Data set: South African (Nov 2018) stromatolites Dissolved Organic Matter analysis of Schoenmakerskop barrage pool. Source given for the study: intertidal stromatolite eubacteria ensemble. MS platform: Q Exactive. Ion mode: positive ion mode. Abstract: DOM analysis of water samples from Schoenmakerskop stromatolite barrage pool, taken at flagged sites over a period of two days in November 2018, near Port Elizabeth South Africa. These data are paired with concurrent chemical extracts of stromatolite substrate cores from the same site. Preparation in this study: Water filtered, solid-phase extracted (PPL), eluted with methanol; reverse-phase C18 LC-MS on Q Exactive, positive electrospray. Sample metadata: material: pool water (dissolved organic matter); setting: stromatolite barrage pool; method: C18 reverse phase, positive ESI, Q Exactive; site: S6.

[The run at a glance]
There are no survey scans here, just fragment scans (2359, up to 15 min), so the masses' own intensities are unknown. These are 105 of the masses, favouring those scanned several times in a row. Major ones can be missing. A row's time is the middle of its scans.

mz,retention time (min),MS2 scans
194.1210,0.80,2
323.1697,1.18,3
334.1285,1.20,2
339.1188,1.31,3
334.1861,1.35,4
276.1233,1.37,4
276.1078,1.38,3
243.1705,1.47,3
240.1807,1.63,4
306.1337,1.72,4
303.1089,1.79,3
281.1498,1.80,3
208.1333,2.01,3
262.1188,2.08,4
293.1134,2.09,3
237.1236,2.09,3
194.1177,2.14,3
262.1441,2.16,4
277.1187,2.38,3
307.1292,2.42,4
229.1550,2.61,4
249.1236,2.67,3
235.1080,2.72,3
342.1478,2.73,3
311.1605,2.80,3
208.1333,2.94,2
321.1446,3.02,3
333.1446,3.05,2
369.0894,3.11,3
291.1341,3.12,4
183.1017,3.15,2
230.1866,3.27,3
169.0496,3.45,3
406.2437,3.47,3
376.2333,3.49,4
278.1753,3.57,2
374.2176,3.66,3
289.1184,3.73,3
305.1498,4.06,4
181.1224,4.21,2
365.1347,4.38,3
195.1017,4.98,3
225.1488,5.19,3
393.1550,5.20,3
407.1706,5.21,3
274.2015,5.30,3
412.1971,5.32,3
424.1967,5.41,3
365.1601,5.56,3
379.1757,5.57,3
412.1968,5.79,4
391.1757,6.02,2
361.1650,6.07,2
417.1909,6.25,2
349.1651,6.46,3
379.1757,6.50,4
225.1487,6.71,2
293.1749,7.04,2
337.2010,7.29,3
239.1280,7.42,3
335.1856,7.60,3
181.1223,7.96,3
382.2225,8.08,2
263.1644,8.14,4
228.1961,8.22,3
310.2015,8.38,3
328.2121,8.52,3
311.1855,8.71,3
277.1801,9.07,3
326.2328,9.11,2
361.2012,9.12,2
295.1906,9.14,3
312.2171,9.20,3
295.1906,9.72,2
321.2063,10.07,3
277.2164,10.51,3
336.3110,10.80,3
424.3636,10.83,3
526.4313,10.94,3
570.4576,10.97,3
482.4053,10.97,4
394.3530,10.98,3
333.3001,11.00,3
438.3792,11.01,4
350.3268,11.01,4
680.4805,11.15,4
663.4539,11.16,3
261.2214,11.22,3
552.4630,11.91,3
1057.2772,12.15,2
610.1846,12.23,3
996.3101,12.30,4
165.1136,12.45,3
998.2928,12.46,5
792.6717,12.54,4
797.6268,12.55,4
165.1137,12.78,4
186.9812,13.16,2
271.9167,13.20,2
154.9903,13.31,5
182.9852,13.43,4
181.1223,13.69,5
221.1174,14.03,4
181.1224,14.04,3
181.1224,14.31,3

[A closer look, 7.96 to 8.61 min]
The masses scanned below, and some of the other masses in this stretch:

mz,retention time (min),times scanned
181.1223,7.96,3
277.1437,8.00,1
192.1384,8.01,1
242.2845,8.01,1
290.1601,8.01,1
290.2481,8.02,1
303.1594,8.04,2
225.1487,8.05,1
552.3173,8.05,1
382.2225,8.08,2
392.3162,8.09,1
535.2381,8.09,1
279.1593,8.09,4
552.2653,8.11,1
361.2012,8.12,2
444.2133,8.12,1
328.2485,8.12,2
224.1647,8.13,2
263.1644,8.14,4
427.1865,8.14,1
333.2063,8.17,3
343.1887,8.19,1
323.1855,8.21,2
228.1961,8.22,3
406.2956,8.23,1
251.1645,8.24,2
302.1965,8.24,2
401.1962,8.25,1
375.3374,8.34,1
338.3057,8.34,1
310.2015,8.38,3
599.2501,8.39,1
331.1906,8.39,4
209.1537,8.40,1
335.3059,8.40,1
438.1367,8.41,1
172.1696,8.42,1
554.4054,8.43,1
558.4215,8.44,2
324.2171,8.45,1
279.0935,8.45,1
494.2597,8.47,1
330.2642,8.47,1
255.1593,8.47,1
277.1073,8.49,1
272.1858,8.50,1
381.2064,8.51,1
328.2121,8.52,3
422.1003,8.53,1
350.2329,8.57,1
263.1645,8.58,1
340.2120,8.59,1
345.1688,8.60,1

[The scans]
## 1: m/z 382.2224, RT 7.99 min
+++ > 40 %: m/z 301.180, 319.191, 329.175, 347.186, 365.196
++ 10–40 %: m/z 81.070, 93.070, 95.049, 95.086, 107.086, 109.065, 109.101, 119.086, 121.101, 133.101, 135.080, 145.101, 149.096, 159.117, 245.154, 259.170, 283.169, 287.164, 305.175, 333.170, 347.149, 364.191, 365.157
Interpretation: Likely formula C20H28O6 ([M+NH4]+, ion C20H32NO6+).

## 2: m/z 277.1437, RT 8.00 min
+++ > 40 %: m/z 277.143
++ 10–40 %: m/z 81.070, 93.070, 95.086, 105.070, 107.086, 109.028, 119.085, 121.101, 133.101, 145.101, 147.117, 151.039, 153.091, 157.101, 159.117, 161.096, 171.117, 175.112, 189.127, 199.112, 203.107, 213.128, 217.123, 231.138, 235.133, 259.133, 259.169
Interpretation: The ion is C16H21O4+.

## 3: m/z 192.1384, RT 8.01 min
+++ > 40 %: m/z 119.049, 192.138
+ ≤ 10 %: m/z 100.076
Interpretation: The ion is C12H18NO+. Likely class: Benzene and substituted derivatives.

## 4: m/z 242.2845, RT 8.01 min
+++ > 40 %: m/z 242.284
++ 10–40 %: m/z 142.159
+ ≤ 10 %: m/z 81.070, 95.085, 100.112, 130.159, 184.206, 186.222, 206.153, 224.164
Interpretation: Tetrabutylammonium, C16H36N, [M]+, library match (level 2). SMILES CCCC[N+](CCCC)(CCCC)CCCC. Compound class: Organonitrogen compounds.

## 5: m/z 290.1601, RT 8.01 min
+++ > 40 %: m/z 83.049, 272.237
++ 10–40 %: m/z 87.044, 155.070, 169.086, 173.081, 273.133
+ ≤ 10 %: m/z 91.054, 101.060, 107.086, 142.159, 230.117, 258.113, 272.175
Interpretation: Likely formula C13H20O6 ([M+NH4]+, ion C13H24NO6+).
Chance of each structure for C13H20O6 [M+NH4]+:
- 0.10 CC1CCC(=O)OC(C)CC(=O)OC(C)CC(=O)O1 (in silico)
- 0.09 CCC1CC(=O)OC(C)CC(=O)OC(C)CC(=O)O1
- 0.81 other

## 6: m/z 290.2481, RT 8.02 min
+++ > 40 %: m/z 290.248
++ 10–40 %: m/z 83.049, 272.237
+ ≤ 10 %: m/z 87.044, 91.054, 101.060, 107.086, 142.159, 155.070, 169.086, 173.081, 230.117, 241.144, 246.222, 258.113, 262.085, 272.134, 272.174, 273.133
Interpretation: Tentatively Preubetain B, CCCCCCCC1CC(O)C(Cc2ccccc2)N1C or a related isomer (C19H31NO, [M+H]+).
Chance of each structure for C19H31NO [M+H]+:
- 0.37 Preubetain B, CCCCCCCC1CC(O)C(Cc2ccccc2)N1C
- 0.63 other

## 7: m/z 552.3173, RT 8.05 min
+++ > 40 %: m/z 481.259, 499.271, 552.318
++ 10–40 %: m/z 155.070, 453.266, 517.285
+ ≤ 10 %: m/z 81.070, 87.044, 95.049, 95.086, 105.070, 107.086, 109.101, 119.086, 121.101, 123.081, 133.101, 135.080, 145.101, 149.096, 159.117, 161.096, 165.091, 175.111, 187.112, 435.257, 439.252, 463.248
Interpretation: Likely formula C29H42O9 ([M+NH4]+, ion C29H46NO9+).

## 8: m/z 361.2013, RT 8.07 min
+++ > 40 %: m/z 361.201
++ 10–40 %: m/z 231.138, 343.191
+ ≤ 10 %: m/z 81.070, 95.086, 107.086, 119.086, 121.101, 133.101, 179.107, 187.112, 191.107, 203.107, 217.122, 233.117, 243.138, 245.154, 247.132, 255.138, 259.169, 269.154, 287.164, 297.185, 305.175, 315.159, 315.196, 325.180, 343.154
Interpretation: The ion is C21H29O5+.

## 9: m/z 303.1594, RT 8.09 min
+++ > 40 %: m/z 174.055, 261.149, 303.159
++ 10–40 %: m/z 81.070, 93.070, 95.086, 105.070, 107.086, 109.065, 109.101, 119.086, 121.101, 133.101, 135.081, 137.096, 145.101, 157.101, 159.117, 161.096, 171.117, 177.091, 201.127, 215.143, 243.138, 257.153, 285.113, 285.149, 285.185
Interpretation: The ion is C18H23O4+.

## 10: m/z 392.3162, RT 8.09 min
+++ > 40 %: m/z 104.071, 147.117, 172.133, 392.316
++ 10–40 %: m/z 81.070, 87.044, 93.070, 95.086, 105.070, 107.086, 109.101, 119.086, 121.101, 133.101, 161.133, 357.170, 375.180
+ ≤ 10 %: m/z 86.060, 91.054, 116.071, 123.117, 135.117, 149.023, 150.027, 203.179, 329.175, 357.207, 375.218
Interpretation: The ion is C24H42NO3+.

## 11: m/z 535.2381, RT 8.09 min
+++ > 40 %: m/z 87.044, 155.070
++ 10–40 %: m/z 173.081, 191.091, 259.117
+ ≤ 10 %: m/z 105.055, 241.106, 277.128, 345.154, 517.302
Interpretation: Likely CC(O)CC(=O)OC(C)CC(=O)OC(C)CC(=O)OC(C)CC(=O)OC(C)CC(=O)OC(C)CC(=O)O (C24H38O13, [M+H]+). Likely class: Carboxylic acids and derivatives.
Chance of each structure for C24H38O13 [M+H]+:
- 0.72 CC(O)CC(=O)OC(C)CC(=O)OC(C)CC(=O)OC(C)CC(=O)OC(C)CC(=O)OC(C)CC(=O)O
- 0.28 other

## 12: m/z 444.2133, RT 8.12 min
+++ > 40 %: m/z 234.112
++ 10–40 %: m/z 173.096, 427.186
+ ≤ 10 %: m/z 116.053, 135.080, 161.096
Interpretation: The ion is C23H30N3O6+.

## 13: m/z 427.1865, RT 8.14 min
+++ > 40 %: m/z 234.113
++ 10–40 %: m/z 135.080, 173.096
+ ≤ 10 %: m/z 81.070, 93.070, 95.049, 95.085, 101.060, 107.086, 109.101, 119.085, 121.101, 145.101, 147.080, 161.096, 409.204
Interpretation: [M+H]+ of C23H26N2O6; best candidate, uncertain: CC(C)(c1ccc(OCC2CNC(=O)O2)cc1)c1ccc(OCC2CNC(=O)O2)cc1.
Chance of each structure for C23H26N2O6 [M+H]+:
- 0.51 CC(C)(c1ccc(OCC2CNC(=O)O2)cc1)c1ccc(OCC2CNC(=O)O2)cc1
- 0.49 other

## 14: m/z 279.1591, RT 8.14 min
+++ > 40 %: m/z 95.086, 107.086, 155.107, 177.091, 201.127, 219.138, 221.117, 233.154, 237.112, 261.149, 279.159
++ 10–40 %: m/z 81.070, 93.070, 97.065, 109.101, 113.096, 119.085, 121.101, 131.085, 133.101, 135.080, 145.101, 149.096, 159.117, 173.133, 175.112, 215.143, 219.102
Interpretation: The ion is C16H23O4+.

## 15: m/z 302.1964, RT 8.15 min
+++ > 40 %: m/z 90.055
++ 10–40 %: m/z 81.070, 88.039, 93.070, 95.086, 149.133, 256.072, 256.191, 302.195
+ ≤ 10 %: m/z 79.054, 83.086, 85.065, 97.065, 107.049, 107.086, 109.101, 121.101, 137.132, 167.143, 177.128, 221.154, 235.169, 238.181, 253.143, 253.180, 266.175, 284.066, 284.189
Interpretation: Likely formula C15H27NO5 ([M+H]+, ion C15H28NO5+).

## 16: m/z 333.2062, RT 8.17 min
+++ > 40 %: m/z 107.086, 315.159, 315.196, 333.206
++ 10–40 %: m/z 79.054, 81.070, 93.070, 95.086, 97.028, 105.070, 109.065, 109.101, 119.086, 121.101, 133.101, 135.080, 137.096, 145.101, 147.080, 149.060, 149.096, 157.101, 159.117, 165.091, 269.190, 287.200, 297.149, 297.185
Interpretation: The ion is C20H29O4+.

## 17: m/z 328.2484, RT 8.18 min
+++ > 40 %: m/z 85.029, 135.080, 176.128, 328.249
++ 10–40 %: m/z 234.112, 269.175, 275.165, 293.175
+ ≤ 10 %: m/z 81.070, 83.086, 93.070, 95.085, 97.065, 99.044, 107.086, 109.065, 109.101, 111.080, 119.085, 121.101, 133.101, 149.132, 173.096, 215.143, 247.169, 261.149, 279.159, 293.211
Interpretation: The ion is C18H34NO4+.

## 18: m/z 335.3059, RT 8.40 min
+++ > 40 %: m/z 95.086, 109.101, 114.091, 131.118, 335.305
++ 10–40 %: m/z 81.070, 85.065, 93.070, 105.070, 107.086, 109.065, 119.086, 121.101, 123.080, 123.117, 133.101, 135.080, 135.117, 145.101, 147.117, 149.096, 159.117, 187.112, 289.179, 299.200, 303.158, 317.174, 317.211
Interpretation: Likely formula C21H38N2O ([M+H]+, ion C21H39N2O+). Likely class: Prenol lipids.

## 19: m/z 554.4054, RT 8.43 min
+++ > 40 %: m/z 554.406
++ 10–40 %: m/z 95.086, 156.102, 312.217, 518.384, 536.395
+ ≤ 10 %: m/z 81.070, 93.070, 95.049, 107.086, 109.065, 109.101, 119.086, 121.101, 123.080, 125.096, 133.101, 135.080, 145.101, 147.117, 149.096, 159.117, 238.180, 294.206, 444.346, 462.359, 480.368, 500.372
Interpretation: Likely formula C31H55NO7 ([M+H]+, ion C31H56NO7+).

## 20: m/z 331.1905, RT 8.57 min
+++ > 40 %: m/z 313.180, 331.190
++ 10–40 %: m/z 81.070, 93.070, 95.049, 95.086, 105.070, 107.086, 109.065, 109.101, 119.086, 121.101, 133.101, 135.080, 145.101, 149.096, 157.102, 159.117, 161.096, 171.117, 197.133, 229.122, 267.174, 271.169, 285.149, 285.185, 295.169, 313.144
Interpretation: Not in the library, but it fragments like 3,8,12,16-tetramethyl-7,18-dioxatricyclo[13.3.0.06,8]octadeca-2,11,15-trien-17-one (CC1=CCCC2(C)OC2CCC(C)=CC2OC(=O)C(C)=C2CC1) offset by +13.9793 = +O -H2. So [M+H]+ of C20H26O4. Treat the relationship as a lead only.

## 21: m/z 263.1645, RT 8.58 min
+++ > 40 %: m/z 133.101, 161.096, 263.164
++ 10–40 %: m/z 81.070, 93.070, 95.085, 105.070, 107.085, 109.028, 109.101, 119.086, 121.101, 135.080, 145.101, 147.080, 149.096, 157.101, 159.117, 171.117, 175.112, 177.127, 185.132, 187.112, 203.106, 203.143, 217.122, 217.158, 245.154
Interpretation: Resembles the [M+H-2H2O]+ spectrum of Dihydroartemisinin (CC1CCC2C(C)C(O)OC3OC4(C)CCC1C32OO4, m/z 249.1485); the precursor differs by +CH2. That gives C16H23O3+. Treat the relationship as a lead only.

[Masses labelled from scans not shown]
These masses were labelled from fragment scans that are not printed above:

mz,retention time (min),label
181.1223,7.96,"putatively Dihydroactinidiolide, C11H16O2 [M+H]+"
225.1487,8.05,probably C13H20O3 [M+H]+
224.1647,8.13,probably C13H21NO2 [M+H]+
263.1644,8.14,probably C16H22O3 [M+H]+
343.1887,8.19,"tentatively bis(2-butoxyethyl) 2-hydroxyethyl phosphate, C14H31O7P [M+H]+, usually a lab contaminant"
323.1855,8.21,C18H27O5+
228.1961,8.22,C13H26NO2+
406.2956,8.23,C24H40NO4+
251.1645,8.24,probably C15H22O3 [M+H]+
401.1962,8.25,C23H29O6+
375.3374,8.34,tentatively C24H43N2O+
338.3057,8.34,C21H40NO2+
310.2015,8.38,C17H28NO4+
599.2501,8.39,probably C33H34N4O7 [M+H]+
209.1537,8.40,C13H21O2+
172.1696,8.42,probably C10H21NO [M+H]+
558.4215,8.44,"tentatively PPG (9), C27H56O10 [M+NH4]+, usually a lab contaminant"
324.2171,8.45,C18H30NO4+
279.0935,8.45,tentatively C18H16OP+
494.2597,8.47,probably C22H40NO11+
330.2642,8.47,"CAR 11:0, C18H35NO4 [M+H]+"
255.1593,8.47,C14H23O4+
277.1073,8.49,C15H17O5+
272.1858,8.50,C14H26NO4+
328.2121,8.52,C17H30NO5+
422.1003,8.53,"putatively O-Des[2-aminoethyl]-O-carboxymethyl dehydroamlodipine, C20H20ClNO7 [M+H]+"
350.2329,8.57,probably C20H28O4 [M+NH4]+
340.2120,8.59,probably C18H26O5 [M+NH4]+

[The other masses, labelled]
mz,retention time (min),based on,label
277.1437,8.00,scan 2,C16H21O4+
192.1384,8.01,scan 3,C12H18NO+
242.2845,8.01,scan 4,"putatively Tetrabutylammonium, C16H36N [M]+, usually a lab contaminant"
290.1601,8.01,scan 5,probably C13H20O6 [M+NH4]+
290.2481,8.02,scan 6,"tentatively Preubetain B or an isomer, C19H31NO [M+H]+"
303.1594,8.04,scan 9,C18H23O4+
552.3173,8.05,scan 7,probably C29H42O9 [M+NH4]+
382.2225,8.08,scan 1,probably C20H28O6 [M+NH4]+
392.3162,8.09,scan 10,C24H42NO3+
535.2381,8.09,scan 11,"likely CC(O)CC(=O)OC(C)CC(=O)OC(C)CC(=O)OC(C)CC(=O)OC(C)CC(=O)OC(C)CC(=O)O, C24H38O13 [M+H]+, usually a lab contaminant"
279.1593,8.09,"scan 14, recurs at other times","C16H23O4+ (perhaps background, or a peak's tail)"
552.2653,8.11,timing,"probably [M+NH4]+ of the molecule that gives 535.2381 (C24H38O13), usually a lab contaminant"
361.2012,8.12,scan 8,C21H29O5+
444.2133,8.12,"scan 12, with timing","probably [M+NH4]+ of the molecule that gives 427.1865 (C23H26N2O6), usually a lab contaminant"
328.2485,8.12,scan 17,C18H34NO4+
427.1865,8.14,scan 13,"tentatively CC(C)(c1ccc(OCC2CNC(=O)O2)cc1)c1ccc(OCC2CNC(=O)O2)cc1, C23H26N2O6 [M+H]+, usually a lab contaminant"
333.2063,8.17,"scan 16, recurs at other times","C20H29O4+ (perhaps background, or a peak's tail)"
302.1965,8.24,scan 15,probably C15H27NO5 [M+H]+
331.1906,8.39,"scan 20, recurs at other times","probably C20H26O4 [M+H]+ (perhaps background, or a peak's tail)"
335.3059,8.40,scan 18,probably C21H38N2O [M+H]+
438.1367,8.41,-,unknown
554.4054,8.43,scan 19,probably C31H55NO7 [M+H]+
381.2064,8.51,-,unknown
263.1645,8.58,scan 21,C16H23O3+
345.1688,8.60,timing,probably [M+Na]+ of the molecule that gives 340.2120 (C18H26O5)

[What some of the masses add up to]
- At 8.09 min, 2 masses probably come from one molecule, likely CC(O)CC(=O)OC(C)CC(=O)OC(C)CC(=O)OC(C)CC(=O)OC(C)CC(=O)OC(C)CC(=O)O (C24H38O13), usually a lab contaminant: 535.2381 [M+H]+ and 552.2653 [M+NH4]+.
- At 8.14 min, 2 masses probably come from one molecule, tentatively CC(C)(c1ccc(OCC2CNC(=O)O2)cc1)c1ccc(OCC2CNC(=O)O2)cc1 (C23H26N2O6), usually a lab contaminant: 427.1865 [M+H]+ and 444.2133 [M+NH4]+.
- At 8.59 min, 2 masses probably come from one molecule, C18H26O5: 340.2120 [M+NH4]+ and 345.1688 [M+Na]+.